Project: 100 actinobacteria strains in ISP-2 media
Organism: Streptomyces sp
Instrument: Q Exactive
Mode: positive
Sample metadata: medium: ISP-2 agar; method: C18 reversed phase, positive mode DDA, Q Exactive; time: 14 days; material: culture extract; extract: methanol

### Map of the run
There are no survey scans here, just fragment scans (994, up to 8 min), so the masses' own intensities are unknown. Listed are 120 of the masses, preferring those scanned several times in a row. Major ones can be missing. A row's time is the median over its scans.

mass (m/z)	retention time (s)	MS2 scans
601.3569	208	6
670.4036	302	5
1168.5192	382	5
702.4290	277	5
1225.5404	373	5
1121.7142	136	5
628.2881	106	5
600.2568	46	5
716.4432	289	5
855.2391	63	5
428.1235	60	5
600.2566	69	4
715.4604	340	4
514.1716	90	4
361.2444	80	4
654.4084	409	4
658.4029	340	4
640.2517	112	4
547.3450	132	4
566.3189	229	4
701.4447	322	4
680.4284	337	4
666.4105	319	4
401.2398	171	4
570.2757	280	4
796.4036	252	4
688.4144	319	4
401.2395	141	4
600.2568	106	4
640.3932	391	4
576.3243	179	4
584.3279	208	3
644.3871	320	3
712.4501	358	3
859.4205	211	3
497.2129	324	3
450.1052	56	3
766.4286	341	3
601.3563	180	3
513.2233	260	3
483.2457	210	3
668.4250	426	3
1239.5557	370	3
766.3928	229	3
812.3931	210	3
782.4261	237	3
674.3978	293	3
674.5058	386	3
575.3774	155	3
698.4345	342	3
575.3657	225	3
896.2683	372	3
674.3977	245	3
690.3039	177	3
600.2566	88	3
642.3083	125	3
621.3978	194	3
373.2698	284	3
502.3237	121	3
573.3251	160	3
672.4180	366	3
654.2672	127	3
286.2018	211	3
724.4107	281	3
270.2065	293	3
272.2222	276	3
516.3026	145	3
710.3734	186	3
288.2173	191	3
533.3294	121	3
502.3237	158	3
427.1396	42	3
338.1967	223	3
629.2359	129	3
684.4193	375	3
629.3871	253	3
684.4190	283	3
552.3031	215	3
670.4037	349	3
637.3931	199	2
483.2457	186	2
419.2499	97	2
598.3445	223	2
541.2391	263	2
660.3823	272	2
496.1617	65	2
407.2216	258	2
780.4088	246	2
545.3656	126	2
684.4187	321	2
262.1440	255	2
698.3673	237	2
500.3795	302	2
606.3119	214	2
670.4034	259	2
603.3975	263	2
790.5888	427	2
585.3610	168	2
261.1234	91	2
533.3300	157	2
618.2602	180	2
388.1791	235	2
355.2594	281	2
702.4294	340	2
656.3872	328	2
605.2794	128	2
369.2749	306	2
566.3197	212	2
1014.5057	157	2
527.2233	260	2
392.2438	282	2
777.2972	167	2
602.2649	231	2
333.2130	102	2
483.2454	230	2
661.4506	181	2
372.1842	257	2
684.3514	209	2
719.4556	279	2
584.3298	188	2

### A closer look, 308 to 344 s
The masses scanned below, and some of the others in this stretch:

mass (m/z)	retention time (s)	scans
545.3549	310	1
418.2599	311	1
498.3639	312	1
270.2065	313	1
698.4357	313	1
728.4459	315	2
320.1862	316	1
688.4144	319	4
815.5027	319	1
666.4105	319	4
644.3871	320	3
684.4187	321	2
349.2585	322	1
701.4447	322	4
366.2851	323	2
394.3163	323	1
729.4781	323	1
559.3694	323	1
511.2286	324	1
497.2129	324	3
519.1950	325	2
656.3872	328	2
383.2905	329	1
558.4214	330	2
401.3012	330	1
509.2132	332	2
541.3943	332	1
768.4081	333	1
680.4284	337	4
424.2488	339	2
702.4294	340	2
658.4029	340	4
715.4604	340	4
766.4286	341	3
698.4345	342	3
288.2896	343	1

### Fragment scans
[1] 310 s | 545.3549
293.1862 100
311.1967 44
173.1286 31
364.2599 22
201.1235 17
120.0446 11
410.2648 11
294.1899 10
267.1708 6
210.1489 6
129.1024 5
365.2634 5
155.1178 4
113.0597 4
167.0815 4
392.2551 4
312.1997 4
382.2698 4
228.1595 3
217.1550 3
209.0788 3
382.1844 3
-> Likely formula C26H48N4O8 ([M+H]+, ion C26H49N4O8+).
Peak assignments:
  113.0597: C6H9O2+
  120.0446: C7H6NO+
  129.1024: C6H13N2O+
  155.1178: C8H15N2O+
  167.0815: C8H11N2O2+
  173.1286: C8H17N2O2+
  210.1489: C12H20NO2+
  267.1708: C14H23N2O3+
  293.1862: C16H25N2O3+
  311.1967: C16H27N2O4+
  364.2599: C20H34N3O3+
  410.2648: C21H36N3O5+
Possible structures for C26H48N4O8 [M+H]+ (probability):
  CCCCCCCC(=O)NC(C(=O)NC(C(=O)NC(C(=O)NC(C(=O)O)C(C)C)C(C)C)C(C)O)C(C)O (in silico) (0.12)
  something else (0.88)

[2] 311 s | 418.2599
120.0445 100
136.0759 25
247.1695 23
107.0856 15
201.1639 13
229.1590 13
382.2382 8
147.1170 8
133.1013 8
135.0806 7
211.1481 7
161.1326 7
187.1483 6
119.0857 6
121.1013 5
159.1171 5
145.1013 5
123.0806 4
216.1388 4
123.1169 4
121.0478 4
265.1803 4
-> Tentative formulas, best first: C24H36NO5+, score 0.52. Under C24H36NO5+: fragments: 382.2382 C24H32NO3+, 247.1695 C16H23O2+, 229.1590 C16H21O+, 216.1388 C14H18NO+, 211.1481 C16H19+, 201.1639 C15H21+, 187.1483 C14H19+, 161.1326 C12H17+, 159.1171 C12H15+, 147.1170 C11H15+, 145.1013 C11H13+, 135.0806 C9H11O+, 133.1013 C10H13+, 123.1169 C9H15+, 123.0806 C8H11O+, 121.1013 C9H13+, 119.0857 C9H11+, 107.0856 C8H11+.

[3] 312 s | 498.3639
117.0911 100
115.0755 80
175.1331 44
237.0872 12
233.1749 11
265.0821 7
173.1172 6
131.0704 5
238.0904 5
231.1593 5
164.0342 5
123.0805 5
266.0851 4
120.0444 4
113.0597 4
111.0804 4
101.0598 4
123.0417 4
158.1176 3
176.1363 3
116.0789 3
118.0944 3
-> Likely formula C24H48O9 ([M+NH4]+, ion C24H52NO9+).
Peak assignments:
  113.0597: C6H9O2+
  115.0755: C6H11O2+
  117.0911: C6H13O2+
  123.0805: C8H11O+
  131.0704: C6H11O3+
  164.0342: C8H6NO3+
  173.1172: C9H17O3+
  175.1331: C9H19O3+
  231.1593: C12H23O4+
  233.1749: C12H25O4+

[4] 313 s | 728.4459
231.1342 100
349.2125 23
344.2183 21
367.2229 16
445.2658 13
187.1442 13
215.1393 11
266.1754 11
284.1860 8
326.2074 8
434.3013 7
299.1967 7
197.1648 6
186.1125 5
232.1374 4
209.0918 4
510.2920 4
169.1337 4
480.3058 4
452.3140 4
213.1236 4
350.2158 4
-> Tentative formulas, best first: C38H63N3NaO9+, score 0.75. Top candidate: [M+Na]+ of C38H63N3O9. Under C38H63N3NaO9+: assigned ions: 434.3013 C24H40N3O4+, 367.2229 C19H31N2O5+, 349.2125 C19H29N2O4+, 344.2183 C16H30N3O5+, 326.2074 C16H28N3O4+, 299.1967 C15H27N2O4+, 284.1860 C15H26NO4+, 266.1754 C15H24NO3+, 231.1342 C10H19N2O4+, 215.1393 C10H19N2O3+, 209.0918 C10H13N2O3+, 197.1648 C11H21N2O+, 187.1442 C9H19N2O2+, 186.1125 C9H16NO3+.

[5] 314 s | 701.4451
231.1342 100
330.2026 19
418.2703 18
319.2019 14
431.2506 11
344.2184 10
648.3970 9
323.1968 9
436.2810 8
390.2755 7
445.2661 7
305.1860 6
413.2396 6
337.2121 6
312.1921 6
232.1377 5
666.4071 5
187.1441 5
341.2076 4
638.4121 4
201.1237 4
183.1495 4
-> Unknown.

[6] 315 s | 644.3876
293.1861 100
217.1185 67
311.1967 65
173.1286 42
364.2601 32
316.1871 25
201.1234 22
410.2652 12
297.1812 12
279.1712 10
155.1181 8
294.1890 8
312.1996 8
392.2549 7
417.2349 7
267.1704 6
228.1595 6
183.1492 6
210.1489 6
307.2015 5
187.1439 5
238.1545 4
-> Likely formula C30H53N5O10 ([M+H]+, ion C30H54N5O10+).
Peak assignments:
  155.1181: C8H15N2O+
  173.1286: C8H17N2O2+
  183.1492: C10H19N2O+
  187.1439: C9H19N2O2+
  210.1489: C12H20NO2+
  217.1185: C9H17N2O4+
  228.1595: C12H22NO3+
  238.1545: C12H20N3O2+
  267.1704: C14H23N2O3+
  279.1712: C15H23N2O3+
  293.1861: C16H25N2O3+
  297.1812: C15H25N2O4+
  307.2015: C17H27N2O3+
  311.1967: C16H27N2O4+
  316.1871: C14H26N3O5+
  364.2601: C20H34N3O3+
  392.2549: C21H34N3O4+
  410.2652: C21H36N3O5+
  417.2349: C18H33N4O7+

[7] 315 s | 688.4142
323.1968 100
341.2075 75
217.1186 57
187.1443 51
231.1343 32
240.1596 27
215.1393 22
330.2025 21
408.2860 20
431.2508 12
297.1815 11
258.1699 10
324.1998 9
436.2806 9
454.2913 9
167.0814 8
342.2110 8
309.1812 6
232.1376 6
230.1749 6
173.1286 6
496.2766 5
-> Small ions: 173.1286 C8H17N2O2+, 167.0814 C8H11N2O2+. Tentative formulas, best first: C32H58N5O11+, score 0.20.

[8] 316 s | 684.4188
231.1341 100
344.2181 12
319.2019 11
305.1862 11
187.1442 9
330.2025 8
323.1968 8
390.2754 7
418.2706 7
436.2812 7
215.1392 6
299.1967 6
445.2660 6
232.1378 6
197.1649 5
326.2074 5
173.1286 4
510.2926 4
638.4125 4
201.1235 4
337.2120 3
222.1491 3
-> Tentative composition C33H58N5O10+.
Peak assignments:
  187.1442: C9H19N2O2+
  197.1649: C11H21N2O+
  215.1392: C10H19N2O3+
  231.1341: C10H19N2O4+
  299.1967: C15H27N2O4+
  305.1862: C17H25N2O3+
  319.2019: C18H27N2O3+
  323.1968: C17H27N2O4+
  326.2074: C16H28N3O4+
  330.2025: C15H28N3O5+
  344.2181: C16H30N3O5+
  390.2754: C22H36N3O3+
  418.2706: C23H36N3O4+
  436.2812: C23H38N3O5+
  445.2660: C20H37N4O7+

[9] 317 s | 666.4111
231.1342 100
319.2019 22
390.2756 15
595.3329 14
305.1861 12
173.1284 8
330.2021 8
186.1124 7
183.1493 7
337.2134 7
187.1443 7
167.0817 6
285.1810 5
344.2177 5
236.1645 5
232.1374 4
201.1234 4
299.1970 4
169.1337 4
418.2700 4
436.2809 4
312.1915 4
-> Small ions: 173.1284 C8H17N2O2+, 167.0817 C8H11N2O2+. Tentative formulas, best first: C38H56N3O7+, score 0.22.

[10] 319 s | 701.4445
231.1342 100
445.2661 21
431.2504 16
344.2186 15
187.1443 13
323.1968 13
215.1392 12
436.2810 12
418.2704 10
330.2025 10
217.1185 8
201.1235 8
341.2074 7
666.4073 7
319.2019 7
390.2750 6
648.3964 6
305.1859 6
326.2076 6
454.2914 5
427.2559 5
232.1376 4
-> Unassigned.

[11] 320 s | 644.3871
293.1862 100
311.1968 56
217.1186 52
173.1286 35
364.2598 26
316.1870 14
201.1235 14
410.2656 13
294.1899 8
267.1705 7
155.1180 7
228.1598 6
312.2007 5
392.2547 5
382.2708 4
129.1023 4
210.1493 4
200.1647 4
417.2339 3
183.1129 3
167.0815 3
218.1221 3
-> Likely formula C30H53N5O10 ([M+H]+, ion C30H54N5O10+).
Peak assignments:
  129.1023: C6H13N2O+
  155.1180: C8H15N2O+
  173.1286: C8H17N2O2+
  217.1186: C9H17N2O4+
  228.1598: C12H22NO3+
  267.1705: C14H23N2O3+
  293.1862: C16H25N2O3+
  311.1968: C16H27N2O4+
  316.1870: C14H26N3O5+
  364.2598: C20H34N3O3+
  382.2708: C20H36N3O4+
  392.2547: C21H34N3O4+
  410.2656: C21H36N3O5+

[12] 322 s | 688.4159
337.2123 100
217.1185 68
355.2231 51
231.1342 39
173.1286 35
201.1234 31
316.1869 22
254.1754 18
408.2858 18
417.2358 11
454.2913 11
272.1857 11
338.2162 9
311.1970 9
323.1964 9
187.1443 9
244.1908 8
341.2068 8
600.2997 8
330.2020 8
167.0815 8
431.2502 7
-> Small ions: 173.1286 C8H17N2O2+, 167.0815 C8H11N2O2+.

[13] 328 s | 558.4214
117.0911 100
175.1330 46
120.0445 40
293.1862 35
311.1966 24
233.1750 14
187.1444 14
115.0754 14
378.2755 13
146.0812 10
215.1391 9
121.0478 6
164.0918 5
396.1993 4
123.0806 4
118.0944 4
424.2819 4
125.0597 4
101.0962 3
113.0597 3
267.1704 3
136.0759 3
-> Tentative composition C27H60NO10+.
Peak assignments:
  115.0754: C6H11O2+
  117.0911: C6H13O2+
  123.0806: C8H11O+
  164.0918: C6H14NO4+
  175.1330: C9H19O3+
  233.1750: C12H25O4+

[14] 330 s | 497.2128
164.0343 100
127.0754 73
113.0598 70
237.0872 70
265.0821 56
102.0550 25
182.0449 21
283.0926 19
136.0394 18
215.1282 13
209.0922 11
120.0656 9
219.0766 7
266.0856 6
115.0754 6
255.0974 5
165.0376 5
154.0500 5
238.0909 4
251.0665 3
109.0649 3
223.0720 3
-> Likely formula C23H32N2O10 ([M+H]+, ion C23H33N2O10+). Likely class: Benzene and substituted derivatives.
Peak assignments:
  102.0550: C4H8NO2+
  113.0598: C6H9O2+
  115.0754: C6H11O2+
  120.0656: C4H10NO3+
  127.0754: C7H11O2+
  136.0394: C7H6NO2+
  154.0500: C7H8NO3+
  164.0343: C8H6NO3+
  182.0449: C8H8NO4+
  209.0922: C10H13N2O3+
  215.1282: C11H19O4+
  219.0766: C11H11N2O3+
  237.0872: C11H13N2O4+
  255.0974: C11H15N2O5+
  265.0821: C12H13N2O5+
  283.0926: C12H15N2O6+

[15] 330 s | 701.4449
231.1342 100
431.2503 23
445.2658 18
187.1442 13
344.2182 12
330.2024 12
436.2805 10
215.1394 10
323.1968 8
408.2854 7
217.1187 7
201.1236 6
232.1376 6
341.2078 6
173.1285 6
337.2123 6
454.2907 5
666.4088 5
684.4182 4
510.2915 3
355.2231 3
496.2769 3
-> Tentative formulas, best first: C33H61N6O10+, score 0.51. Under C33H61N6O10+: fragments: 684.4182 C33H58N5O10+, 666.4088 C33H56N5O9+, 454.2907 C23H40N3O6+, 445.2658 C20H37N4O7+, 436.2805 C23H38N3O5+, 431.2503 C19H35N4O7+, 408.2854 C22H38N3O4+, 344.2182 C16H30N3O5+, 337.2123 C18H29N2O4+, 330.2024 C15H28N3O5+, 323.1968 C17H27N2O4+, 231.1342 C10H19N2O4+, 217.1187 C9H17N2O4+, 215.1394 C10H19N2O3+, 187.1442 C9H19N2O2+, 173.1285 C8H17N2O2+.

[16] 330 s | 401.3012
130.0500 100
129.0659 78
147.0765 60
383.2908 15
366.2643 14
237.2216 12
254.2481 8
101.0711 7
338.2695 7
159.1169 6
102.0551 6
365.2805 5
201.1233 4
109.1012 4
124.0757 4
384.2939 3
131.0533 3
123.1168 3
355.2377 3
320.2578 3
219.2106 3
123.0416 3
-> Likely formula C21H40N2O5 ([M+H]+, ion C21H41N2O5+).
Peak assignments:
  101.0711: C4H9N2O+
  102.0551: C4H8NO2+
  129.0659: C5H9N2O2+
  130.0500: C5H8NO3+
  147.0765: C5H11N2O3+
  159.1169: C12H15+
  237.2216: C16H29O+
  254.2481: C16H32NO+
  338.2695: C20H36NO3+ loss of CH5NO2
  365.2805: C21H37N2O3+ loss of 2 H2O
  366.2643: C21H36NO4+ loss of H2O + NH3
  383.2908: C21H39N2O4+ loss of H2O
Possible structures for C21H40N2O5 [M+H]+ (probability):
  CCCCCCCCC(O)CCCCCCC(=O)NC(CCC(N)=O)C(=O)O (in silico) (0.09)
  3-hydroxyhexadecanoyl glutamine, CCCCCCCCCCCCCC(O)CC(=O)NC(CCC(N)=O)C(=O)O (in silico) (0.07)
  NC(=O)CCC(NC(=O)CCCCCCCCCCCCCCCO)C(=O)O (in silico) (0.05)
  something else (0.79)

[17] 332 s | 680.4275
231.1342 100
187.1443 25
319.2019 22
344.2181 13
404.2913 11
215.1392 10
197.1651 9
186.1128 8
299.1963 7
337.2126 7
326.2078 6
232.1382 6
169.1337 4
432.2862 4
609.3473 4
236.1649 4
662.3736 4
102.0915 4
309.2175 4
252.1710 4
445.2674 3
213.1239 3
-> Tentative formulas, best first: C39H58N3O7+, score 0.24.

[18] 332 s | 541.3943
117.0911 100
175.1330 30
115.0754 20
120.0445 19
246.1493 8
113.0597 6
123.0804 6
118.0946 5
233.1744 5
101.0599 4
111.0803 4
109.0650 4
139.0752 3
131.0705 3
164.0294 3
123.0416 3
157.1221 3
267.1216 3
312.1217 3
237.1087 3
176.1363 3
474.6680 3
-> Tentatively PPG (9), CC(O)COC(C)COC(C)COC(C)COC(C)COC(C)COC(C)COC(C)COC(C)CO (C27H56O10, [M+H]+).
Peak assignments:
  101.0599: C5H9O2+
  113.0597: C6H9O2+
  115.0754: C6H11O2+
  117.0911: C6H13O2+
  123.0804: C8H11O+
  175.1330: C9H19O3+
  233.1744: C12H25O4+
Possible structures for C27H56O10 [M+H]+ (probability):
  PPG (9), CC(O)COC(C)COC(C)COC(C)COC(C)COC(C)COC(C)COC(C)COC(C)CO (0.62)
  something else (0.38)

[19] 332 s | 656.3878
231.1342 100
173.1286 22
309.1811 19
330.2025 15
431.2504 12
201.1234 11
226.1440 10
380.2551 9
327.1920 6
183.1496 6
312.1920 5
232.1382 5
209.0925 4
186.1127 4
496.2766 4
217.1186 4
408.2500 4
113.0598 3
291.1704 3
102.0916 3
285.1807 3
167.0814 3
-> Tentative formulas, best first: C34H55N3NaO8+, score 0.73; C31H54N5O10+, score 0.09. Top candidate: [M+Na]+ of C34H55N3O8. Under C34H55N3NaO8+: fragments: 431.2504 C22H36N2NaO5+, 330.2025 C15H28N3O5+, 327.1920 C16H27N2O5+, 312.1920 C15H26N3O4+, 309.1811 C16H25N2O4+, 231.1342 C10H19N2O4+, 226.1440 C12H20NO3+, 209.0925 C10H13N2O3+, 186.1127 C9H16NO3+, 183.1496 C10H19N2O+, 173.1286 C8H17N2O2+.

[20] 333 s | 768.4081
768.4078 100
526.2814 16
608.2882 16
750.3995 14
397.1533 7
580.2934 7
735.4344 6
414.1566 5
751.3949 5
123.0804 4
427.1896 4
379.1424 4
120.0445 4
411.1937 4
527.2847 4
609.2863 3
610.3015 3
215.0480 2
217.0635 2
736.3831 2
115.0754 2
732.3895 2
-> Neutral losses: H2O to 750.3995, CH4O to 736.3831. Small ions: 123.0804 C8H11O+, 115.0754 C6H11O2+.

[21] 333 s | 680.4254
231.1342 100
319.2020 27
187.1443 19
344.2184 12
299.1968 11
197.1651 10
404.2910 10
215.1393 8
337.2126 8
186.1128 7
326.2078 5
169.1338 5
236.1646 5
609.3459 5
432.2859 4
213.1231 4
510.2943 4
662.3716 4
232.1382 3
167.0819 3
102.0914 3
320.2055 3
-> Small ions: 169.1338 C9H17N2O+. Tentative formulas, best first: C39H58N3O7+, score 0.10.

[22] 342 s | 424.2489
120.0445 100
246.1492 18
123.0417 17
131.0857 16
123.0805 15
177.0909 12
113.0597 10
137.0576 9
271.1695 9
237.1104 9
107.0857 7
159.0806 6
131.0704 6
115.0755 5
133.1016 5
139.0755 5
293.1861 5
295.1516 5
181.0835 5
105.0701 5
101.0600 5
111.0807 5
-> Composition C26H34NO4+; not identified further.
Peak assignments:
  101.0600: C5H9O2+
  105.0701: C8H9+
  107.0857: C8H11+
  111.0807: C7H11O+
  113.0597: C6H9O2+
  115.0755: C6H11O2+
  120.0445: C7H6NO+
  123.0805: C8H11O+
  131.0704: C6H11O3+
  131.0857: C10H11+
  133.1016: C10H13+
  139.0755: C8H11O2+
  159.0806: C11H11O+
  177.0909: C11H13O2+
  246.1492: C15H20NO2+
  271.1695: C18H23O2+

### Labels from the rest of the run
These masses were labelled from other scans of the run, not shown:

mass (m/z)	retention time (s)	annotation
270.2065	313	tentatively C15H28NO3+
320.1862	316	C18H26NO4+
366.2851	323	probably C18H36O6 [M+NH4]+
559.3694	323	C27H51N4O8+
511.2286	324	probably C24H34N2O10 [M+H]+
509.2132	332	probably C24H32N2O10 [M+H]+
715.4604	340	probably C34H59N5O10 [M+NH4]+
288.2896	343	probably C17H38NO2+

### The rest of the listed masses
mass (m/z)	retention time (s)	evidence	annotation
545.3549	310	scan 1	probably C26H48N4O8 [M+H]+
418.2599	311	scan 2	unknown
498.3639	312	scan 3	probably C24H48O9 [M+NH4]+
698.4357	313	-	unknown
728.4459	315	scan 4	unknown
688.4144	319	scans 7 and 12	unknown
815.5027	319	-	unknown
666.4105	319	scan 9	unknown
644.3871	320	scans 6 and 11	probably C30H53N5O10 [M+H]+
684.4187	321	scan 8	tentatively C33H58N5O10+
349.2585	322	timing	probably [M+H]+ of the molecule that gives 366.2851 (C18H36O6)
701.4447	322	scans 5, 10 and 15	unknown
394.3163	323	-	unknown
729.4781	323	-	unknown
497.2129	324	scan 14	probably C23H32N2O10 [M+H]+
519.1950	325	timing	probably [M+Na]+ of the molecule that gives 497.2129 (C23H32N2O10)
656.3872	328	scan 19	unknown
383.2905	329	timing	probably [M+H-H2O]+ of the molecule that gives 401.3012 (C21H40N2O5)
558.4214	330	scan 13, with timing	probably [M+NH4]+ of the molecule that gives 541.3943 (tentatively PPG (9)), usually a lab contaminant
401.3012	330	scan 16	probably C21H40N2O5 [M+H]+
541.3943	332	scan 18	tentatively PPG (9), C27H56O10 [M+H]+, usually a lab contaminant
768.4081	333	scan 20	unknown
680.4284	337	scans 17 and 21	unknown
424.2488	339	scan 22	C26H34NO4+
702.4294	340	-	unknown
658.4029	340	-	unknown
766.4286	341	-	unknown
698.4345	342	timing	probably [M+H]+ of the molecule that gives 715.4604 (C34H59N5O10)

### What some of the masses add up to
- At 323 s, 2 masses probably come from one molecule, C18H36O6: 366.2851 [M+NH4]+ and 349.2585 [M+H]+.
- At 324 s, 2 masses probably come from one molecule, C23H32N2O10: 497.2129 [M+H]+ and 519.1950 [M+Na]+.
- At 330 s, 2 masses probably come from one molecule, C21H40N2O5: 401.3012 [M+H]+ and 383.2905 [M+H-H2O]+.
- At 332 s, 2 masses probably come from one molecule, tentatively PPG (9) (C27H56O10), usually a lab contaminant: 541.3943 [M+H]+ and 558.4214 [M+NH4]+.
- At 340 s, 2 masses probably come from one molecule, C34H59N5O10: 715.4604 [M+NH4]+ and 698.4345 [M+H]+.